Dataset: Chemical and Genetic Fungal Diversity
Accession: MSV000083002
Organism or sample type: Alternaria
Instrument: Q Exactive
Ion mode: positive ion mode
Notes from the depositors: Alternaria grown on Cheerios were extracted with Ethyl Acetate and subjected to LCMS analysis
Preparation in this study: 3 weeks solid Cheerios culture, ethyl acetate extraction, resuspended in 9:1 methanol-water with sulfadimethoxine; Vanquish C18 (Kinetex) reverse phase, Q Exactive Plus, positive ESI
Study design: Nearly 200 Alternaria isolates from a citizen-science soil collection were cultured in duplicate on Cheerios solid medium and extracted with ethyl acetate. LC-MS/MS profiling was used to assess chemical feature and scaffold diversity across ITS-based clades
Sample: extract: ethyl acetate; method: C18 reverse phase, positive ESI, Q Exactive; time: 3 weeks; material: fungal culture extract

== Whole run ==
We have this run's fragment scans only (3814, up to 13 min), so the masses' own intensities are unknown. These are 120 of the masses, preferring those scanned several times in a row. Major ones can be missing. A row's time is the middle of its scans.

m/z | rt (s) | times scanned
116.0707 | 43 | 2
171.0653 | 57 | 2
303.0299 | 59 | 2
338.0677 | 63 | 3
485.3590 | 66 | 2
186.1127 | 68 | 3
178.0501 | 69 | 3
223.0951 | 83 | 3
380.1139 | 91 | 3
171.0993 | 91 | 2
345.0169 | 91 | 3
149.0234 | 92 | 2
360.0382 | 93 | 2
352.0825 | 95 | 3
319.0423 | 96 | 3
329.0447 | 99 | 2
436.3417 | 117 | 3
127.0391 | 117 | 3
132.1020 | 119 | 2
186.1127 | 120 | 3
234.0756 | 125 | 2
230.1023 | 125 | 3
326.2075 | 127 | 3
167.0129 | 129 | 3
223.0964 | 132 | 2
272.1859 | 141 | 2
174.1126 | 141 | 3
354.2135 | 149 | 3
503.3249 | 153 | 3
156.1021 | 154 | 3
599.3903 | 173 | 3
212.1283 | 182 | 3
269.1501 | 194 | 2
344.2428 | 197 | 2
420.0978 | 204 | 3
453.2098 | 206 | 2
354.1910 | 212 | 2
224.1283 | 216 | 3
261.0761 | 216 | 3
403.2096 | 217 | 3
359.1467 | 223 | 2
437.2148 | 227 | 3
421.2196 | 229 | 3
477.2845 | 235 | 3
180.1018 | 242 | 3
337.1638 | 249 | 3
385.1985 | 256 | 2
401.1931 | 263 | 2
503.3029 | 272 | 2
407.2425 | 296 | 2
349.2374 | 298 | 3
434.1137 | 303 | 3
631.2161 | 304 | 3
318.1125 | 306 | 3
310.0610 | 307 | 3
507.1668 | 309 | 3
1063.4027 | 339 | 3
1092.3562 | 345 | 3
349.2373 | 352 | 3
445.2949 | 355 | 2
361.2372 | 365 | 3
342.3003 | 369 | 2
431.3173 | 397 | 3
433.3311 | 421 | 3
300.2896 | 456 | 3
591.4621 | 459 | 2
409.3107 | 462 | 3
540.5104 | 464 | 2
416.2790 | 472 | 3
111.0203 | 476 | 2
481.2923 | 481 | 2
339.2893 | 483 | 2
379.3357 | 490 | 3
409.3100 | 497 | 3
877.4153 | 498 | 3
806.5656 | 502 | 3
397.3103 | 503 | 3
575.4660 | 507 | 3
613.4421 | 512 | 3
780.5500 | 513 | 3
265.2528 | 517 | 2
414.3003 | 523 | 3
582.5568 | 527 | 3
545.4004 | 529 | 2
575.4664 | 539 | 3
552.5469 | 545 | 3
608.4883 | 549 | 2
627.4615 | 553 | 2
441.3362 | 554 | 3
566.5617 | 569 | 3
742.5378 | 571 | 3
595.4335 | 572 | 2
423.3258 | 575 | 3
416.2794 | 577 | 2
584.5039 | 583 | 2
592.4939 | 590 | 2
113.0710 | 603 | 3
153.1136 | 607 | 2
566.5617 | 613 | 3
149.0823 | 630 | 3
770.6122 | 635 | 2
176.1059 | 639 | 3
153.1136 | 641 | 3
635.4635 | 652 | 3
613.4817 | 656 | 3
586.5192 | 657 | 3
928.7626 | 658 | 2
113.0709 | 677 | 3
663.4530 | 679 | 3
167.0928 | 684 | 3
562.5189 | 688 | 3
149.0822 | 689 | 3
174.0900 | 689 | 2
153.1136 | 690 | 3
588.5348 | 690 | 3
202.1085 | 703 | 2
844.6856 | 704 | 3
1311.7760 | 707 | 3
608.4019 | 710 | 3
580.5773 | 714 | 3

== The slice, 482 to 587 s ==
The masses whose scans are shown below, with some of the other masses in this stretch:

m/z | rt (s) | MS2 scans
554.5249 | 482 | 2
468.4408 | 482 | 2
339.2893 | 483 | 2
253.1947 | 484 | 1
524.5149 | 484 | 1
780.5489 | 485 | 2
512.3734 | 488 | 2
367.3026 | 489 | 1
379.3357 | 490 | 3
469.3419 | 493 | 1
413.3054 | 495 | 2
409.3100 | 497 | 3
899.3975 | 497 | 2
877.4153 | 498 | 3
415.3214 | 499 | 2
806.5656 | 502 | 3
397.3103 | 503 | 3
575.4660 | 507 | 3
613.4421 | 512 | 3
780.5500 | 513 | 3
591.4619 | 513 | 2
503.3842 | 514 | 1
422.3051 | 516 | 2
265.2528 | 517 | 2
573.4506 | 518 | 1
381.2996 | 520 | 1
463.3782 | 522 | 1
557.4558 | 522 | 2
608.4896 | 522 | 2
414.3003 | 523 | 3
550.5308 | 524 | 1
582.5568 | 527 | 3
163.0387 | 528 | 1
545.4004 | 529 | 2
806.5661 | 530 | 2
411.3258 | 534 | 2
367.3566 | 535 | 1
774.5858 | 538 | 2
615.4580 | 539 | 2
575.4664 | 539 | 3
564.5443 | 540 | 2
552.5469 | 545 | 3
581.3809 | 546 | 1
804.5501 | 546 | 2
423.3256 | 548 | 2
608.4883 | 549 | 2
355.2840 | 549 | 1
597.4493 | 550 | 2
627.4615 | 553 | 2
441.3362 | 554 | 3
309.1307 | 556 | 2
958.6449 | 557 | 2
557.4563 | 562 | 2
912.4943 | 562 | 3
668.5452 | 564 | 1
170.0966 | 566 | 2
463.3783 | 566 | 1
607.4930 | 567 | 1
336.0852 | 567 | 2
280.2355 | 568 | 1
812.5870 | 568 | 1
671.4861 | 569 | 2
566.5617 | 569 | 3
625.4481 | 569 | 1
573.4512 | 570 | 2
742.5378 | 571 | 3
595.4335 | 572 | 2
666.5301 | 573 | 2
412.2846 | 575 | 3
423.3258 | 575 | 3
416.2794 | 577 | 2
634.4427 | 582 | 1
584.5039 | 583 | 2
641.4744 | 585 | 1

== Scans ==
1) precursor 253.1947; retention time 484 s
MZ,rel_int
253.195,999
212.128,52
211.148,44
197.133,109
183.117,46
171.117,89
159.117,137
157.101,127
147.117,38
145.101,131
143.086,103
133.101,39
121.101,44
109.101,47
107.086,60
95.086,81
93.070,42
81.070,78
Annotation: Ion formula C19H25+; adduct and structure open. Possibly formed in the source. Confidence 1.00.
Annotated peaks:
253.195 precursor
211.148 C16H19+ (C3H6 lost)
197.133 C15H17+ (C4H8 lost)
183.117 C14H15+ (C5H10 lost)
171.117 C13H15+ (C6H10 lost)
159.117 C12H15+ (C7H10 lost)
157.101 C12H13+ (C7H12 lost)
147.117 C11H15+ (C8H10 lost)
145.101 C11H13+ (C8H12 lost)
143.086 C11H11+ (C8H14 lost)
133.101 C10H13+ (C9H12 lost)
121.101 C9H13+ (C10H12 lost)
109.101 C8H13+ (C11H12 lost)
107.086 C8H11+ (C11H14 lost)
95.086 C7H11+ (C12H14 lost)
93.070 C7H9+ (C12H16 lost)
81.070 C6H9+ (C13H16 lost)

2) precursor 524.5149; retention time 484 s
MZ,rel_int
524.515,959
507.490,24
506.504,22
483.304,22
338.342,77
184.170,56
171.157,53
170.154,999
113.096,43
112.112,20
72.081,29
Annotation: Likely formula C32H65N3O2 ([M+H]+, ion C32H66N3O2+). Confidence 0.86. Class: Fatty Acyls.
Annotated peaks:
524.515 precursor
338.342 C22H44NO+ (C10H22N2O lost)
184.170 C11H22NO+
170.154 C10H20NO+
113.096 C7H13O+

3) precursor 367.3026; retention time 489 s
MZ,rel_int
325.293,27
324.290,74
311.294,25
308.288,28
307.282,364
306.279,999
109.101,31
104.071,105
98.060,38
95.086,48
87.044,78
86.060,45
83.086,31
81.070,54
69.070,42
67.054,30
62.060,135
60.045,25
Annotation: Small ions: 104.071 C4H10NO2+, 87.044 C4H7O2+, 81.070 C6H9+, 62.060 C2H8NO+.

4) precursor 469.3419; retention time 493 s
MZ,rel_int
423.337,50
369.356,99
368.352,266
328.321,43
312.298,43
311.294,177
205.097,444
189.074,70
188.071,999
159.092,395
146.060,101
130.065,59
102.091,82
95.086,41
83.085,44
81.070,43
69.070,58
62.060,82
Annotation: Likely formula C29H44N2O3 ([M+H]+, ion C29H45N2O3+). Confidence 0.94. Class: Carboxylic acids and derivatives.
Annotated peaks:
423.337 C28H43N2O+ (CH2O2 lost)
311.294 C20H39O2+ (C9H6N2O lost)
205.097 C11H13N2O2+
188.071 C11H10NO2+
159.092 C10H11N2+
146.060 C9H8NO+
130.065 C9H8N+
102.091 C5H12NO+
95.086 C7H11+
83.085 C6H11+
81.070 C6H9+
69.070 C5H9+
62.060 C2H8NO+

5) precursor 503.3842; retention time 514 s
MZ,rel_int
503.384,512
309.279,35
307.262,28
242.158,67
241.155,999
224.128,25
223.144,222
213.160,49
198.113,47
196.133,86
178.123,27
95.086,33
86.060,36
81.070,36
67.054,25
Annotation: C30H51N2O4+ fits the precursor's mass; [M+H]+ of C30H50N2O4. Structure not assigned.
Annotated peaks:
503.384 precursor
241.155 C12H21N2O3+
223.144 C12H19N2O2+
213.160 C11H21N2O2+
198.113 C10H16NO3+
196.133 C11H18NO2+

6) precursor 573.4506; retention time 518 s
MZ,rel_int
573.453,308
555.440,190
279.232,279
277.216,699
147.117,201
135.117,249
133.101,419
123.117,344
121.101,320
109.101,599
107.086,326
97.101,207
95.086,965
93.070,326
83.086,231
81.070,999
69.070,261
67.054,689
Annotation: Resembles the [M+H]+ spectrum of 4,5,9,9,13,20,20-heptamethyl-24-oxahexacyclo[17.3.2.0<1,18>.0<4,17>.0<5,14>.0< 8,13>]tetracos-10-yl acetate (CC(=O)OC1CCC2(C)C(CCC3(C)C2CCC2C4C5OCC4(CCC5(C)C)CCC23C)C1(C)C, m/z 485.3989); the precursor differs by +C4H8O2. That gives C36H60O5 ([M+H]+). The link is tentative.
Annotated peaks:
573.453 precursor
279.232 C18H31O2+
277.216 C18H29O2+
147.117 C11H15+
135.117 C10H15+
133.101 C10H13+
123.117 C9H15+
121.101 C9H13+
109.101 C8H13+
107.086 C8H11+
97.101 C7H13+
95.086 C7H11+
93.070 C7H9+
83.086 C6H11+
81.070 C6H9+
69.070 C5H9+
67.054 C5H7+

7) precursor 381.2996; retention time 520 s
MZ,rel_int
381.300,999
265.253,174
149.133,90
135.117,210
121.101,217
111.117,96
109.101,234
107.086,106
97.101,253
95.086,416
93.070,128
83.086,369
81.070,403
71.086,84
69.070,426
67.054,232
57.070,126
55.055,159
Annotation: Ion formula C23H41O4+; adduct and structure open. Confidence 1.00. Class: Glycerolipids.
Annotated peaks:
381.300 precursor
265.253 C18H33O+ (C5H8O3 lost)
149.133 C11H17+
135.117 C10H15+
121.101 C9H13+
111.117 C8H15+
109.101 C8H13+
107.086 C8H11+
97.101 C7H13+
95.086 C7H11+
93.070 C7H9+
83.086 C6H11+
81.070 C6H9+
71.086 C5H11+
69.070 C5H9+
67.054 C5H7+
57.070 C4H9+
55.055 C4H7+

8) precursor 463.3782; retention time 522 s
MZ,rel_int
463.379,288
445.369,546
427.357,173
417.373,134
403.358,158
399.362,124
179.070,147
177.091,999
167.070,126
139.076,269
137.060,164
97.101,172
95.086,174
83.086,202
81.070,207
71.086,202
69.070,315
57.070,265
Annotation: Ion formula C29H51O4+; adduct and structure open. Confidence 0.99.
Annotated peaks:
463.379 precursor
445.369 C29H49O3+ (H2O lost)
427.357 C29H47O2+ (2 H2O lost)
417.373 C28H49O2+ (CH2O2 lost)
403.358 C27H47O2+ (C2H4O2 lost)
399.362 C28H47O+ (CH2O2 + H2O lost)
179.070 C10H11O3+
177.091 C11H13O2+
167.070 C9H11O3+
139.076 C8H11O2+
137.060 C8H9O2+
97.101 C7H13+
95.086 C7H11+
83.086 C6H11+
81.070 C6H9+
71.086 C5H11+
69.070 C5H9+
57.070 C4H9+

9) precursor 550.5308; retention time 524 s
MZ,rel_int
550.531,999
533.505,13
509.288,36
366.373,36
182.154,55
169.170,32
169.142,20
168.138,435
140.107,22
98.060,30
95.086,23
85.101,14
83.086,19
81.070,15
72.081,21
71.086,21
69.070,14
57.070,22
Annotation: Likely formula C34H67N3O2 ([M+H]+, ion C34H68N3O2+). Confidence 0.80.
Annotated peaks:
550.531 precursor
366.373 C24H48NO+ (C10H20N2O lost)
182.154 C11H20NO+
169.170 C10H21N2+
168.138 C10H18NO+
140.107 C8H14NO+
98.060 C5H8NO+
95.086 C7H11+
83.086 C6H11+
72.081 C4H10N+
71.086 C5H11+
57.070 C4H9+

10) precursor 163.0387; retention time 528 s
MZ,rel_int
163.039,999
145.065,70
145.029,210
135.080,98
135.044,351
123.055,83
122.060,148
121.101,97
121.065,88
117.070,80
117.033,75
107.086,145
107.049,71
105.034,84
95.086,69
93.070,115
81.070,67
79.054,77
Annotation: Neutral losses: H2O to 145.029, CO to 135.044, CH2O2 to 117.033. Small ions: 107.049 C7H7O+.

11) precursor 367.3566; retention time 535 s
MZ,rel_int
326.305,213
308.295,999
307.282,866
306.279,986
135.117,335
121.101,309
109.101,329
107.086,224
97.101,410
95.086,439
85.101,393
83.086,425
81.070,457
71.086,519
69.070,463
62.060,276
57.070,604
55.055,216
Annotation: Ion formula C24H47O2+; adduct and structure open. Confidence 1.00. Class: Fatty Acyls.
Annotated peaks:
135.117 C10H15+
121.101 C9H13+
109.101 C8H13+
107.086 C8H11+
97.101 C7H13+
95.086 C7H11+
85.101 C6H13+
83.086 C6H11+
81.070 C6H9+
71.086 C5H11+
69.070 C5H9+
57.070 C4H9+
55.055 C4H7+

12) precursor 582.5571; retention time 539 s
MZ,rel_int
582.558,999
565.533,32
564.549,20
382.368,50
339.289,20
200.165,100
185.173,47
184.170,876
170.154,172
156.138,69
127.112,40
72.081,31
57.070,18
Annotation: Best ion formula, uncertain: C35H72N3O3+. Confidence 0.73.
Annotated peaks:
582.558 precursor
382.368 C24H48NO2+
200.165 C11H22NO2+
184.170 C11H22NO+
170.154 C10H20NO+
156.138 C9H18NO+
127.112 C8H15O+

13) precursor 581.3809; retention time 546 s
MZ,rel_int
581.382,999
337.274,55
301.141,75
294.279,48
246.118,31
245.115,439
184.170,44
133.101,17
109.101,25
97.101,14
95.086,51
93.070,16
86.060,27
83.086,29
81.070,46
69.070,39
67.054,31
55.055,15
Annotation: Likely formula C34H54O6 ([M+Na]+, ion C34H54NaO6+). Confidence 0.94.
Annotated peaks:
581.382 precursor
337.274 C21H37O3+
301.141 C16H22NaO4+
245.115 C13H18NaO3+
109.101 C8H13+
95.086 C7H11+
83.086 C6H11+
81.070 C6H9+
69.070 C5H9+
67.054 C5H7+

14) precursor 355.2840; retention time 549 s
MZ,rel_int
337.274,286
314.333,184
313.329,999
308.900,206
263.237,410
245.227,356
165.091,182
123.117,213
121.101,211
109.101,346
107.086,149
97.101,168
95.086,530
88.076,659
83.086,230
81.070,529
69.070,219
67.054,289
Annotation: Ion formula C21H39O4+; adduct and structure open. Confidence 1.00.
Annotated peaks:
337.274 C21H37O3+ (H2O lost)
263.237 C18H31O+ (C3H8O3 lost)
245.227 C18H29+
165.091 C10H13O2+
123.117 C9H15+
121.101 C9H13+
109.101 C8H13+
107.086 C8H11+
97.101 C7H13+
95.086 C7H11+
83.086 C6H11+
81.070 C6H9+
69.070 C5H9+
67.054 C5H7+

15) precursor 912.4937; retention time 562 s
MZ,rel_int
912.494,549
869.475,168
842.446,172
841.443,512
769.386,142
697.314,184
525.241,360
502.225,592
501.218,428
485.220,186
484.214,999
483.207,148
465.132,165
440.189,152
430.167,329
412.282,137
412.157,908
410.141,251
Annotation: Unknown.

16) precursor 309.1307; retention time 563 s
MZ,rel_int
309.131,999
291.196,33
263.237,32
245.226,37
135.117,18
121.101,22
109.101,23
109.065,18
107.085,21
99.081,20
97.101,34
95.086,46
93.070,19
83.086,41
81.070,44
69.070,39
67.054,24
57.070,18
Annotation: Likely formula C14H22O6 ([M+Na]+, ion C14H22NaO6+). Confidence 0.73.
Annotated peaks:
309.131 precursor
135.117 C10H15+ (C4H7NaO6 lost)
121.101 C9H13+ (C5H9NaO6 lost)
109.101 C8H13+
109.065 C7H9O+
107.085 C8H11+
99.081 C6H11O+
97.101 C7H13+
95.086 C7H11+
93.070 C7H9+
83.086 C6H11+
81.070 C6H9+
69.070 C5H9+
67.054 C5H7+
57.070 C4H9+

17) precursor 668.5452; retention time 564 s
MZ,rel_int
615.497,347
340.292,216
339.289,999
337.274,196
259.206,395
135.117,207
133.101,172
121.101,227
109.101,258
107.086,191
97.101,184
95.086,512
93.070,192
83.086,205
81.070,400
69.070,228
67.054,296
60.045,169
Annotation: Best ion formula, uncertain: C39H74NO7+.
Annotated peaks:
615.497 C39H67O5+ (2 H2O + NH3 lost)
339.289 C21H39O3+
337.274 C21H37O3+
259.206 C18H27O+
135.117 C10H15+
133.101 C10H13+
121.101 C9H13+
109.101 C8H13+
107.086 C8H11+
97.101 C7H13+
95.086 C7H11+
93.070 C7H9+
83.086 C6H11+
81.070 C6H9+
69.070 C5H9+
67.054 C5H7+

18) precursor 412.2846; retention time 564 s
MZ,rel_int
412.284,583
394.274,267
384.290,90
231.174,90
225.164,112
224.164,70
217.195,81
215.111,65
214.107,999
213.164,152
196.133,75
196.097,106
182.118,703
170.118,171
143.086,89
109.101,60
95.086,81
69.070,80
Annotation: Ion formula C26H38NO3+; adduct and structure open. Confidence 0.99. Class: Prenol lipids.
Annotated peaks:
412.284 precursor
394.274 C26H36NO2+ (H2O lost)
384.290 C25H38NO2+ (CO lost)
231.174 C16H23O+ (C10H15NO2 lost)
225.164 C17H21+ (C9H17NO3 lost)
224.164 C13H22NO2+ (C13H16O lost)
217.195 C16H25+ (C10H13NO3 lost)
213.164 C16H21+ (C10H17NO3 lost)
196.133 C11H18NO2+
196.097 C10H14NO3+
182.118 C10H16NO2+
170.118 C9H16NO2+
143.086 C11H11+
109.101 C8H13+
95.086 C7H11+
69.070 C5H9+

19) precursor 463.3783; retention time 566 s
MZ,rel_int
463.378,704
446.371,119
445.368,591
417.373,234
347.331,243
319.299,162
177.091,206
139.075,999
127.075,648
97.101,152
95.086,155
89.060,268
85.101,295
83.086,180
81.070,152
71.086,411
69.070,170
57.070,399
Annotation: Ion formula C29H51O4+; adduct and structure open. Confidence 0.98.
Annotated peaks:
463.378 precursor
445.368 C29H49O3+ (H2O lost)
417.373 C28H49O2+ (CH2O2 lost)
347.331 C24H43O+ (C5H8O3 lost)
319.299 C22H39O+ (C7H12O3 lost)
177.091 C11H13O2+
139.075 C8H11O2+
127.075 C7H11O2+
97.101 C7H13+
95.086 C7H11+
85.101 C6H13+
83.086 C6H11+
81.070 C6H9+
71.086 C5H11+
69.070 C5H9+
57.070 C4H9+
Candidates for C29H50O4 [M+H]+, with the chance of each:
CC1=C(C)C(=O)C2(CCC(C)(O)CCCC(C)CCCC(C)CCCC(C)C)OC2(C)C1=O (13%)
Alpha-Tocospiro A, CC(=O)C1(O)C(C)=C(C)C(=O)C12CCC(C)(CCCC(C)CCCC(C)CCCC(C)C)O2 (13%)
CC1=C(CCC(C)(O)CCCC(C)CCCC(C)CCCC(C)C)C(=O)C2(C)OC2(C)C1=O (10%)
CC1=C2CCC(C)(CCCC(C)CCCC(C)CCCC(C)C)OC23OC3(C)C(C)(O)C1=O (8%)
CC1=C(C)C(=O)C2(C)OC(C)(CCCC(C)CCCC(C)CCCC(C)C)CCC2(O)C1=O (7%)
something else (49%)

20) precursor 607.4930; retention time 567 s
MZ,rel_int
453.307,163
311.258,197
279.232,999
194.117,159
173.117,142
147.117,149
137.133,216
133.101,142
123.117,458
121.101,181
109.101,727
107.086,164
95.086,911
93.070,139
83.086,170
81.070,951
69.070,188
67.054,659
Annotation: Best ion formula, uncertain: C37H67O6+.
Annotated peaks:
311.258 C19H35O3+
279.232 C18H31O2+
173.117 C9H17O3+
147.117 C11H15+
137.133 C10H17+
133.101 C10H13+
123.117 C9H15+
121.101 C9H13+
109.101 C8H13+
107.086 C8H11+
95.086 C7H11+
93.070 C7H9+
83.086 C6H11+
81.070 C6H9+
69.070 C5H9+
67.054 C5H7+

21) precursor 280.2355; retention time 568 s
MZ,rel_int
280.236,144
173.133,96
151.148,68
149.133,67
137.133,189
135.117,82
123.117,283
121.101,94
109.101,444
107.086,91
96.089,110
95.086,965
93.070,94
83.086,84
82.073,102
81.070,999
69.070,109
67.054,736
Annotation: Ion formula C18H31O2+; adduct and structure open. Confidence 0.94. Class: Fatty Acyls. What was isolated is the M+1 isotope of that ion.

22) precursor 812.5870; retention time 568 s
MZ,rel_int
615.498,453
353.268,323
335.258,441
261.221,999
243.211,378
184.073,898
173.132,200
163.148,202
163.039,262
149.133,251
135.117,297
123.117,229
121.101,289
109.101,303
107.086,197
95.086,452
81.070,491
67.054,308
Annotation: Small ions: 173.132 C13H17+, 163.148 C12H19+, 149.133 C11H17+, 135.117 C10H15+, 123.117 C9H15+, 121.101 C9H13+, 109.101 C8H13+, 107.086 C8H11+, 95.086 C7H11+, 81.070 C6H9+, 67.054 C5H7+.

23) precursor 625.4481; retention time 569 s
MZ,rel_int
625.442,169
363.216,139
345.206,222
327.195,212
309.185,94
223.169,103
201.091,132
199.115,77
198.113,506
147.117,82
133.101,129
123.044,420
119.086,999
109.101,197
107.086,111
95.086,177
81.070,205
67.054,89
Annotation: Small ions: 147.117 C11H15+, 133.101 C10H13+, 123.044 C7H7O2+, 119.086 C9H11+, 109.101 C8H13+, 107.086 C8H11+, 95.086 C7H11+, 81.070 C6H9+, 67.054 C5H7+.

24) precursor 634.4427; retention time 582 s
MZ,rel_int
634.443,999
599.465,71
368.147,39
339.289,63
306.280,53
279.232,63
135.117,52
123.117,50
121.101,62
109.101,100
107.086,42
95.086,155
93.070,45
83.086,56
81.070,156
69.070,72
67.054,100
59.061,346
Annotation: Small ions: 135.117 C10H15+, 123.117 C9H15+, 121.101 C9H13+, 109.101 C8H13+, 107.086 C8H11+, 95.086 C7H11+, 93.070 C7H9+, 83.086 C6H11+, 81.070 C6H9+, 69.070 C5H9+, 67.054 C5H7+, 59.061 C2H7N2+. Candidate ion formulas, none certain: C35H60N3O7+, score 0.18.

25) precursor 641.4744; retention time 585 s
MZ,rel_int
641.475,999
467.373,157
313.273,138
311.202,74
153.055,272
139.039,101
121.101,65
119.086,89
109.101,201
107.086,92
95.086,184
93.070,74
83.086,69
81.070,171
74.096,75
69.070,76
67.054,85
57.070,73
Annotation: Best ion formula, uncertain: C40H65O6+. Confidence 0.81.
Annotated peaks:
641.475 precursor
467.373 C28H51O5+ (C12H14O lost)
313.273 C19H37O3+
153.055 C8H9O3+
139.039 C7H7O3+
121.101 C9H13+
119.086 C9H11+
109.101 C8H13+
107.086 C8H11+
95.086 C7H11+
93.070 C7H9+
83.086 C6H11+
81.070 C6H9+
69.070 C5H9+
67.054 C5H7+
57.070 C4H9+
Candidates for C40H64O6 [M+H]+, with the chance of each:
CCCCCC=CCC=CCCCCCCCC(=O)OCC(C)CCCC(C)C1=CCC2(C)OC3=C(CC12)C(=O)C(OC)CC3O (in silico) (11%)
something else (89%)

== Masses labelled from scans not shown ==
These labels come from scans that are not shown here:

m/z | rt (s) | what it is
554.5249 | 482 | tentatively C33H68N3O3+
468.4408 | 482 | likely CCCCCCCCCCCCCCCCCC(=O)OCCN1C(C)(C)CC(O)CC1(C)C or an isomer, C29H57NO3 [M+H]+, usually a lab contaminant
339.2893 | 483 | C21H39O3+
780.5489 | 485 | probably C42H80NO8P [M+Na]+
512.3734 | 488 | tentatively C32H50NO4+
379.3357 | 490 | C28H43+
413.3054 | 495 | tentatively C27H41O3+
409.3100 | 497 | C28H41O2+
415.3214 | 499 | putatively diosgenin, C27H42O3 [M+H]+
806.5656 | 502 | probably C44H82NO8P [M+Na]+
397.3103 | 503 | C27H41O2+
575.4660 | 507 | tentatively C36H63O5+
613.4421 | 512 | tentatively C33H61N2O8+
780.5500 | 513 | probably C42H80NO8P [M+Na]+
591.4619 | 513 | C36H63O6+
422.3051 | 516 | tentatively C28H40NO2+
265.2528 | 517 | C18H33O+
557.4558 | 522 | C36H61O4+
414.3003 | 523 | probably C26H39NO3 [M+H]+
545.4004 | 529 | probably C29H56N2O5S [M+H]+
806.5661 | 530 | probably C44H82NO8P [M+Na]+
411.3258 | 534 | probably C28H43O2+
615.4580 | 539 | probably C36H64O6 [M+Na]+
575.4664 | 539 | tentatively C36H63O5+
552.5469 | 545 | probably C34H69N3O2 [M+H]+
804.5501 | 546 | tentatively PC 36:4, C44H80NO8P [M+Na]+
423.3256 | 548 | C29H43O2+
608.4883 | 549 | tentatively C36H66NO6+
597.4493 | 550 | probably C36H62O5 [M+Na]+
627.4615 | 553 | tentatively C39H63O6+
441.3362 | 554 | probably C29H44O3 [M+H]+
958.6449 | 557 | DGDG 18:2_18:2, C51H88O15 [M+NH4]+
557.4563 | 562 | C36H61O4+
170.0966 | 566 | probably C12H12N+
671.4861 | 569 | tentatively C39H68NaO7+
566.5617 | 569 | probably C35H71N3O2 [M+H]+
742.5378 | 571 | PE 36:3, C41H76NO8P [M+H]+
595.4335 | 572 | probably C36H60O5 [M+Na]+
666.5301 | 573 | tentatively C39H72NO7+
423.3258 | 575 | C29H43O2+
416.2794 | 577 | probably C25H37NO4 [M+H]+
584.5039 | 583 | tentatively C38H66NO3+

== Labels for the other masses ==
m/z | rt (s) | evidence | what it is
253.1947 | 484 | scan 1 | C19H25+
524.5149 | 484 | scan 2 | probably C32H65N3O2 [M+H]+
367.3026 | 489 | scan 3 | unknown
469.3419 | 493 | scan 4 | probably C29H44N2O3 [M+H]+
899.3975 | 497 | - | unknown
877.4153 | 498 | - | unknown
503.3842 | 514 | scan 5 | probably C30H50N2O4 [M+H]+
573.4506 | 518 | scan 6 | probably C36H60O5 [M+H]+
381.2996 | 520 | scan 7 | C23H41O4+
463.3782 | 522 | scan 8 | C29H51O4+
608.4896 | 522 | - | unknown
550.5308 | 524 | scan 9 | probably C34H67N3O2 [M+H]+
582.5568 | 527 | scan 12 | tentatively C35H72N3O3+
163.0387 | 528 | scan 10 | unknown
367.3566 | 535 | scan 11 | C24H47O2+
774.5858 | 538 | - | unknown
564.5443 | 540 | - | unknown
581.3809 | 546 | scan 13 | probably C34H54O6 [M+Na]+
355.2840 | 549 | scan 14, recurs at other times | C21H39O4+ (perhaps background, or a peak's tail)
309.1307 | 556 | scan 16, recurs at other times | probably C14H22O6 [M+Na]+ (perhaps background, or a peak's tail)
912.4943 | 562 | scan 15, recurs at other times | unknown (perhaps background, or a peak's tail)
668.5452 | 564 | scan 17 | tentatively C39H74NO7+
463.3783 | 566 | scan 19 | C29H51O4+
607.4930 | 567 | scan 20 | tentatively C37H67O6+
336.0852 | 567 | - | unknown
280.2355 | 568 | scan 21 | perhaps an isotope peak of C18H31O2+
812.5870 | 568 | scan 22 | unknown
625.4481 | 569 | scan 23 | unknown
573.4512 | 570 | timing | probably [M+H]+ of the molecule that gives 595.4335 (C36H60O5)
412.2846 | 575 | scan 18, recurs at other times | C26H38NO3+ (perhaps background, or a peak's tail)
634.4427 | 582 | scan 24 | unknown
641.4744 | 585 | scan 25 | tentatively C40H65O6+

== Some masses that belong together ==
- At 572 s, 2 masses probably come from one molecule, C36H60O5: 595.4335 [M+Na]+ and 573.4512 [M+H]+.